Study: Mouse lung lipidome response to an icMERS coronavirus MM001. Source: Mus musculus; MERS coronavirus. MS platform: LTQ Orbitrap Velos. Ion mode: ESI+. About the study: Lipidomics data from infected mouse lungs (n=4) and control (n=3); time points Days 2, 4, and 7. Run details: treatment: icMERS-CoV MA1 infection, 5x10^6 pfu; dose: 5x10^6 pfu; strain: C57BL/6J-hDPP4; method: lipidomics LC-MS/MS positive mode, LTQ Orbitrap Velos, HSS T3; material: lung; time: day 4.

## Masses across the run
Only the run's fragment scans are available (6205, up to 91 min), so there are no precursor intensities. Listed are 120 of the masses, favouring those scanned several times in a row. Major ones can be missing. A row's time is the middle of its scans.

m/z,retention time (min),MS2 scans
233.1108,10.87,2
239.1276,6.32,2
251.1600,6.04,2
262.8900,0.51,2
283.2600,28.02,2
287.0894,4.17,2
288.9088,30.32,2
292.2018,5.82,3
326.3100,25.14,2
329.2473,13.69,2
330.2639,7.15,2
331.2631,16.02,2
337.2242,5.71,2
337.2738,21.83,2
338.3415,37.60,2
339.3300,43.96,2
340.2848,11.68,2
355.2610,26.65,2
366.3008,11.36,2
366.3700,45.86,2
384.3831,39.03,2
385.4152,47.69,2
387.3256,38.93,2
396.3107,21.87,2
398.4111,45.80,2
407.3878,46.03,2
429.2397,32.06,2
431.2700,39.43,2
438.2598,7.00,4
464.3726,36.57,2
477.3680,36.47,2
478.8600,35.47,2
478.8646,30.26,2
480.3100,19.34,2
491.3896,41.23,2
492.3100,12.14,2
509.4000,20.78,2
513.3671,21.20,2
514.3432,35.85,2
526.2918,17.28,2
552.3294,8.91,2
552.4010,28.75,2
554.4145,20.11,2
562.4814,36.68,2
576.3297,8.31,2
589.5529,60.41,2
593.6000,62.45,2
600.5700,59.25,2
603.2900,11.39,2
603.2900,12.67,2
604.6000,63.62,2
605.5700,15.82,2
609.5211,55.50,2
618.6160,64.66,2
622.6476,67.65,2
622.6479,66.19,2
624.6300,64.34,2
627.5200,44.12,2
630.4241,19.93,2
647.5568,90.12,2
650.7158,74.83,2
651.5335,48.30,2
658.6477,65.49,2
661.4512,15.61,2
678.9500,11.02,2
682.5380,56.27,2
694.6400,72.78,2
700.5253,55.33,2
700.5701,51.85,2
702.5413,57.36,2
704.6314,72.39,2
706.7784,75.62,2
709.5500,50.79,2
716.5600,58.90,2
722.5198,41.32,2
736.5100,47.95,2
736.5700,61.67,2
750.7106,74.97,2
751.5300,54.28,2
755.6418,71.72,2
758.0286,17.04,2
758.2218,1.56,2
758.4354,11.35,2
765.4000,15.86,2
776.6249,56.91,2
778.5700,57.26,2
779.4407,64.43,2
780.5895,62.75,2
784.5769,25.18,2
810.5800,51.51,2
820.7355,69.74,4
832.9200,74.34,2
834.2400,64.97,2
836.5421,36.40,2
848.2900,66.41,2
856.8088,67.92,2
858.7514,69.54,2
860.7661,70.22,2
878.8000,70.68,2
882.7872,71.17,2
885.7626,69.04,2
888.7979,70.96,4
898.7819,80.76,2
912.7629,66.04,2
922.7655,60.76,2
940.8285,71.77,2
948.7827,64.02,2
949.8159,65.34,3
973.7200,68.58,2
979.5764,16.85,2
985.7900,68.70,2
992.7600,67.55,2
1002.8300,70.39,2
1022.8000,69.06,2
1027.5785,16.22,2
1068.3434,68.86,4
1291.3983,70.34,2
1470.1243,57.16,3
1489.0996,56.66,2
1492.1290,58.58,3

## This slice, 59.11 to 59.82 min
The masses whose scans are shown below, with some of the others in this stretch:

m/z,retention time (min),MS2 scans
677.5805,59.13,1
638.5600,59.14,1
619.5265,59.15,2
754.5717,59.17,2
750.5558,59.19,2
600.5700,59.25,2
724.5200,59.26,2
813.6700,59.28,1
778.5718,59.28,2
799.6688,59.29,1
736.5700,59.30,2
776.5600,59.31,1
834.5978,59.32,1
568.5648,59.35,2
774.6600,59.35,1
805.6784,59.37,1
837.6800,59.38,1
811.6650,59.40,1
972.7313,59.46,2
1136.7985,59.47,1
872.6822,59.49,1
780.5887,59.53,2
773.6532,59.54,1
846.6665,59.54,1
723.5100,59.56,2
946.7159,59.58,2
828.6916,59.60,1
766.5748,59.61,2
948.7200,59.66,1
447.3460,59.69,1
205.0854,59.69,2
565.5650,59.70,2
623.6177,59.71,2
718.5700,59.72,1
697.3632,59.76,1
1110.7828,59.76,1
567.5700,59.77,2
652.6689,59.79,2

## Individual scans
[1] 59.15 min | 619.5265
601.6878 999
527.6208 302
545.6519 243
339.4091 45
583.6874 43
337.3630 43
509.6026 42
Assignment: Ion formula C39H71O5+; adduct and structure open. This scan alone may not settle the call. Much of the strong signal is not assigned to this ion.

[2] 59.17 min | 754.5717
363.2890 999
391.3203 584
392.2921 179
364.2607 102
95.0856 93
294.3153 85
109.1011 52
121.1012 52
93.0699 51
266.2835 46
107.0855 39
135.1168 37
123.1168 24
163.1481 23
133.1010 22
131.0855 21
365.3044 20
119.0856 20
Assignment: Ion formula C43H81NO7P+; adduct and structure open. Likely class: Glycerophospholipids.
Peak assignments:
93.0699 C7H9+
95.0856 C7H11+
109.1011 C8H13+
121.1012 C9H13+
266.2835 C18H36N+
294.3153 C20H40N+
363.2890 C23H39O3+
391.3203 C25H43O3+

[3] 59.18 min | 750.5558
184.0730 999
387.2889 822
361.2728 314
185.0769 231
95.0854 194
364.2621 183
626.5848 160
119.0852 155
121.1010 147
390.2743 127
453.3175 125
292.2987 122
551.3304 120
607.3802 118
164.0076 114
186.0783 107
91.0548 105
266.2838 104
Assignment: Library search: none. No formula scored well. Low-mass fragments fit 121.1010 C9H13+, 119.0852 C9H11+, 95.0854 C7H11+, 91.0548 C7H7+.

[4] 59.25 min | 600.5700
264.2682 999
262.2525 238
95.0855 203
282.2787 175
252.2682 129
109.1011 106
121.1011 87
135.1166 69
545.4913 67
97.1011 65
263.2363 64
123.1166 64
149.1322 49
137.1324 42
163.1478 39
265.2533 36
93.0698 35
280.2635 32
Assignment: Cer 18:1;O2/22:2, C40H75NO3, [M+H-H2O]+; ceramide by its class-specific fragments.
Peak assignments:
95.0855 C7H11+
97.1011 C7H13+
109.1011 C8H13+
121.1011 C9H13+
123.1166 C9H15+
135.1166 C10H15+
137.1324 C10H17+
149.1322 C11H17+
252.2682 C17H34N+
262.2525 C18H32N+
263.2363 C18H31O+
264.2682 C18H34N+
282.2787 C18H36NO+

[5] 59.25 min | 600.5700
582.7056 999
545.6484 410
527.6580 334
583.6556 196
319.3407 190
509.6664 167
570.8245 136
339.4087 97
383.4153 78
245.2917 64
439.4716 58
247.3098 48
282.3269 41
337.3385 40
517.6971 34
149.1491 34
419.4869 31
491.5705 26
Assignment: Best ion formula, uncertain: C40H74NO2+. This scan alone may not settle the call. Much of the strong signal is not assigned to this ion.

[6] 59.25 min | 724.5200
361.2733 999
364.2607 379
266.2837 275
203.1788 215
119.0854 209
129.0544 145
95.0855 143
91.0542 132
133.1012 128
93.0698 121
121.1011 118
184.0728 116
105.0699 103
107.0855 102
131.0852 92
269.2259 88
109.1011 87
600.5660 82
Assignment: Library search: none. Formula candidates: C37H74NO12+ 0.09. Low-mass fragments fit 133.1012 C10H13+, 131.0852 C10H11+, 121.1011 C9H13+, 119.0854 C9H11+, 109.1011 C8H13+, 107.0855 C8H11+, 105.0699 C8H9+, 95.0855 C7H11+, 93.0698 C7H9+, 91.0542 C7H7+.

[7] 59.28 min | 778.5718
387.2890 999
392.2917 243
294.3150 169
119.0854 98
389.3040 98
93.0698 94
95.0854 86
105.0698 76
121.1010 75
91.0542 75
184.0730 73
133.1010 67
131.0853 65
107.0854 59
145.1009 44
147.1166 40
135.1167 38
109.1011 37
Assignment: Ion formula C45H81NO7P+; adduct and structure open.
Peak assignments:
91.0542 C7H7+
93.0698 C7H9+
95.0854 C7H11+
105.0698 C8H9+
107.0854 C8H11+
119.0854 C9H11+
121.1010 C9H13+
131.0853 C10H11+
133.1010 C10H13+
145.1009 C11H13+
184.0730 C5H15NO4P+
294.3150 C20H40N+
387.2890 C25H39O3+
389.3040 C25H41O3+

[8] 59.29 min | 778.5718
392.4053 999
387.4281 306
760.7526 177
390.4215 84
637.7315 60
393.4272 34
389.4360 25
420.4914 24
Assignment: Ion formula C45H81NO7P+; adduct and structure open. This scan alone may not settle the call. Much of the strong signal is not assigned to this ion.

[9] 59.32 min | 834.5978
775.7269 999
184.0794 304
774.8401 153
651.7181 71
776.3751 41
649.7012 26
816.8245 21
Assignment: Best ion formula, uncertain: C48H85NO8P+. Much of the strong signal is not assigned to this ion.

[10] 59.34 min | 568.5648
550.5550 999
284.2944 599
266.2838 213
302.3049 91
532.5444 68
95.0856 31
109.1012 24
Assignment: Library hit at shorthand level: Cer 36:0;O2 | C36H73NO3 | [M+H]+.
Peak assignments:
95.0856 C7H11+
109.1012 C8H13+
266.2838 C18H36N+
284.2944 C18H38NO+
302.3049 C18H40NO2+
532.5444 C36H70NO+
550.5550 C36H72NO2+

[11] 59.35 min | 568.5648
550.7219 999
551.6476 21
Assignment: Ion formula C36H74NO3+; adduct and structure open. Much of the strong signal is not assigned to this ion.

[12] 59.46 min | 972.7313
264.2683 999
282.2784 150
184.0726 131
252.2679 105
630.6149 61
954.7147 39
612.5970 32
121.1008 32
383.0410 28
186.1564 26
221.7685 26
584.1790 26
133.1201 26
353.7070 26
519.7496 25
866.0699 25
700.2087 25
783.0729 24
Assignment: Ion C54H102NO13+, likely [M+H]+ of C54H101NO13; structure open. Likely class: Sphingolipids.
Peak assignments:
252.2679 C17H34N+
264.2683 C18H34N+
282.2784 C18H36NO+
630.6149 C42H80NO2+

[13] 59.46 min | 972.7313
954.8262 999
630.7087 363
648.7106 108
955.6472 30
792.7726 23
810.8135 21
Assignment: Ion formula C54H102NO13+; adduct and structure open. This scan alone may not settle the call. Much of the strong signal is not assigned to this ion.

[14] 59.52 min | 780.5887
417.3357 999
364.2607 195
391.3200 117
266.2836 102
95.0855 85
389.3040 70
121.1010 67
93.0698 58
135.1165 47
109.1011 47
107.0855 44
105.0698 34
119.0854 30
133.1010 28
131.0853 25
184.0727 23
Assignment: Ion formula C45H83NO7P+; adduct and structure open.
Peak assignments:
93.0698 C7H9+
95.0855 C7H11+
107.0855 C8H11+
109.1011 C8H13+
121.1010 C9H13+
135.1165 C10H15+
266.2836 C18H36N+
389.3040 C25H41O3+
391.3200 C25H43O3+
417.3357 C27H45O3+

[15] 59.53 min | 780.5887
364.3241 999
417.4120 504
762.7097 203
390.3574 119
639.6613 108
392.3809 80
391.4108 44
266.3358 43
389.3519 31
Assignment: Ion formula C45H83NO7P+; adduct and structure open. This scan alone may not settle the call.
Peak assignments:
390.3574 C22H48NO4+
417.4120 C29H53O+

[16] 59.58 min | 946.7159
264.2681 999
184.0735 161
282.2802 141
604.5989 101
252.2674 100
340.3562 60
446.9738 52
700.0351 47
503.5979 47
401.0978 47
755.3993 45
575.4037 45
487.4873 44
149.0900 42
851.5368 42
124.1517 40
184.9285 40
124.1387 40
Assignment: Ion C52H100NO13+, likely [M+H]+ of C52H99NO13; structure open. Likely class: Sphingolipids.
Peak assignments:
252.2674 C17H34N+
264.2681 C18H34N+
282.2802 C18H36NO+
340.3562 C22H46NO+
487.4873 C34H63O+
604.5989 C40H78NO2+

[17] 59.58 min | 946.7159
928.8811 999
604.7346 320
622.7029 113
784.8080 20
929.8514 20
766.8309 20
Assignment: Ion formula C52H100NO13+; adduct and structure open. This scan alone may not settle the call. Much of the strong signal is not assigned to this ion.

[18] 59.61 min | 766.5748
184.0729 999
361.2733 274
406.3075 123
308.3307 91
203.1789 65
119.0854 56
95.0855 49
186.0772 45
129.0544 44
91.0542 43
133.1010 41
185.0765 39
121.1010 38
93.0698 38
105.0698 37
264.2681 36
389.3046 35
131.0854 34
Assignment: Lipid: PC O-36:5 (C44H80NO7P, [M+H]+).
Peak assignments:
91.0542 C7H7+
95.0855 C7H11+
119.0854 C9H11+
129.0544 C6H9O3+
133.1010 C10H13+
184.0729 C5H15NO4P+
203.1789 C15H23+
308.3307 C21H42N+
361.2733 C23H37O3+

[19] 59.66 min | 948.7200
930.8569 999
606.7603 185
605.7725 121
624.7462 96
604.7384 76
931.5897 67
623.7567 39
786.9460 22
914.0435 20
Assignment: Best ion formula, uncertain: C52H100NO13+. The selected precursor is its M+2 isotope peak.

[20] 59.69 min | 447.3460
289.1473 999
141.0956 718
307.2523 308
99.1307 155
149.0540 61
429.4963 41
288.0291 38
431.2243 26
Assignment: Best ion formula, uncertain: C28H47O4+. Much of the strong signal is not assigned to this ion.

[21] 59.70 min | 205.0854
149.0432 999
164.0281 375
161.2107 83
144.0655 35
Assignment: Best ion formula, uncertain: C12H13O3+. Much of the strong signal is not assigned to this ion.

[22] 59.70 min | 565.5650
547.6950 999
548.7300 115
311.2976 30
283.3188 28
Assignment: Ion formula C36H73N2O2+; adduct and structure open. This scan alone may not settle the call. Much of the strong signal is not assigned to this ion.

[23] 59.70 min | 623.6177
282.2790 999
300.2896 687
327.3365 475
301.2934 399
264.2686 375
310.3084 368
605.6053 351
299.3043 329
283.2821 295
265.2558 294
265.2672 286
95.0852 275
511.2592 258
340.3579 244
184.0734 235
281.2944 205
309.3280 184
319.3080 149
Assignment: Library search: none. No formula scored well. Mass differences fit H2O to 605.6053. Low-mass fragments fit 95.0852 C7H11+.

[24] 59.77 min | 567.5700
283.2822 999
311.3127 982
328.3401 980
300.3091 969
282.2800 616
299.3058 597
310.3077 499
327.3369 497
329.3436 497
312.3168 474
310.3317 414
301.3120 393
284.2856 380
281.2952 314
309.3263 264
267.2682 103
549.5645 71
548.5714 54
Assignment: Best ion formula, uncertain: C36H73N2O2+. The selected precursor is its M+2 isotope peak.

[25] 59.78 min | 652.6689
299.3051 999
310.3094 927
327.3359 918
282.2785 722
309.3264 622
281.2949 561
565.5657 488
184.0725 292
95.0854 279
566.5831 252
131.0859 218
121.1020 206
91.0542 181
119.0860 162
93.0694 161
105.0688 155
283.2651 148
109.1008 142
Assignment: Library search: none. No formula scored well. Low-mass fragments fit 131.0859 C10H11+, 121.1020 C9H13+, 119.0860 C9H11+, 109.1008 C8H13+, 95.0854 C7H11+, 93.0694 C7H9+, 91.0542 C7H7+. Commonly read as 91.0542 (benzyl or tropylium), though other structures fit.

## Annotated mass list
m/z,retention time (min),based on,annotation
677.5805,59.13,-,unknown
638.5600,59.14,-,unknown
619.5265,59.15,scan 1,probably C39H71O5+ (the spectrum may be mixed)
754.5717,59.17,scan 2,C43H81NO7P+
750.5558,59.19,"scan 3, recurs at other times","unknown (perhaps background, or a peak's tail)"
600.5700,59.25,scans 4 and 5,"Cer 18:1;O2/22:2, C40H75NO3 [M+H-H2O]+"
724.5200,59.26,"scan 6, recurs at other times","unknown (perhaps background, or a peak's tail)"
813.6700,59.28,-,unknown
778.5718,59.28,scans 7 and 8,C45H81NO7P+
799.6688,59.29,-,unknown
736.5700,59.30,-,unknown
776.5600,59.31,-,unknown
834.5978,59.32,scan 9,tentatively C48H85NO8P+ (the spectrum may be mixed)
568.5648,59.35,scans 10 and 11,"putatively Cer 36:0;O2, C36H73NO3 [M+H]+"
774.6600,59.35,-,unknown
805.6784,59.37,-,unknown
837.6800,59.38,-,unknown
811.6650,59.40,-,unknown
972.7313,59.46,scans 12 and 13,probably C54H101NO13 [M+H]+
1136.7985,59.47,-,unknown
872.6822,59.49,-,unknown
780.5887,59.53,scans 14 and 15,C45H83NO7P+
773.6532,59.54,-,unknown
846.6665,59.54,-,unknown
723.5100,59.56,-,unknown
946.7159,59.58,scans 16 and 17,probably C52H99NO13 [M+H]+
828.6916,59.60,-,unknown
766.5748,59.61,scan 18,"PC O-36:5, C44H80NO7P [M+H]+"
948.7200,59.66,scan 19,perhaps an isotope peak of C52H100NO13+
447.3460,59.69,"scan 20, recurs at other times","tentatively C28H47O4+ (the spectrum may be mixed) (perhaps background, or a peak's tail)"
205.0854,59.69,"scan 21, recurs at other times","tentatively C12H13O3+ (the spectrum may be mixed) (perhaps background, or a peak's tail)"
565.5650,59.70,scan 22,probably C36H73N2O2+ (the spectrum may be mixed)
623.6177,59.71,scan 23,unknown
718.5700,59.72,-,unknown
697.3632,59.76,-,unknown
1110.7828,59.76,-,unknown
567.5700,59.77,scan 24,perhaps an isotope peak of C36H73N2O2+
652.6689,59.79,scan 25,unknown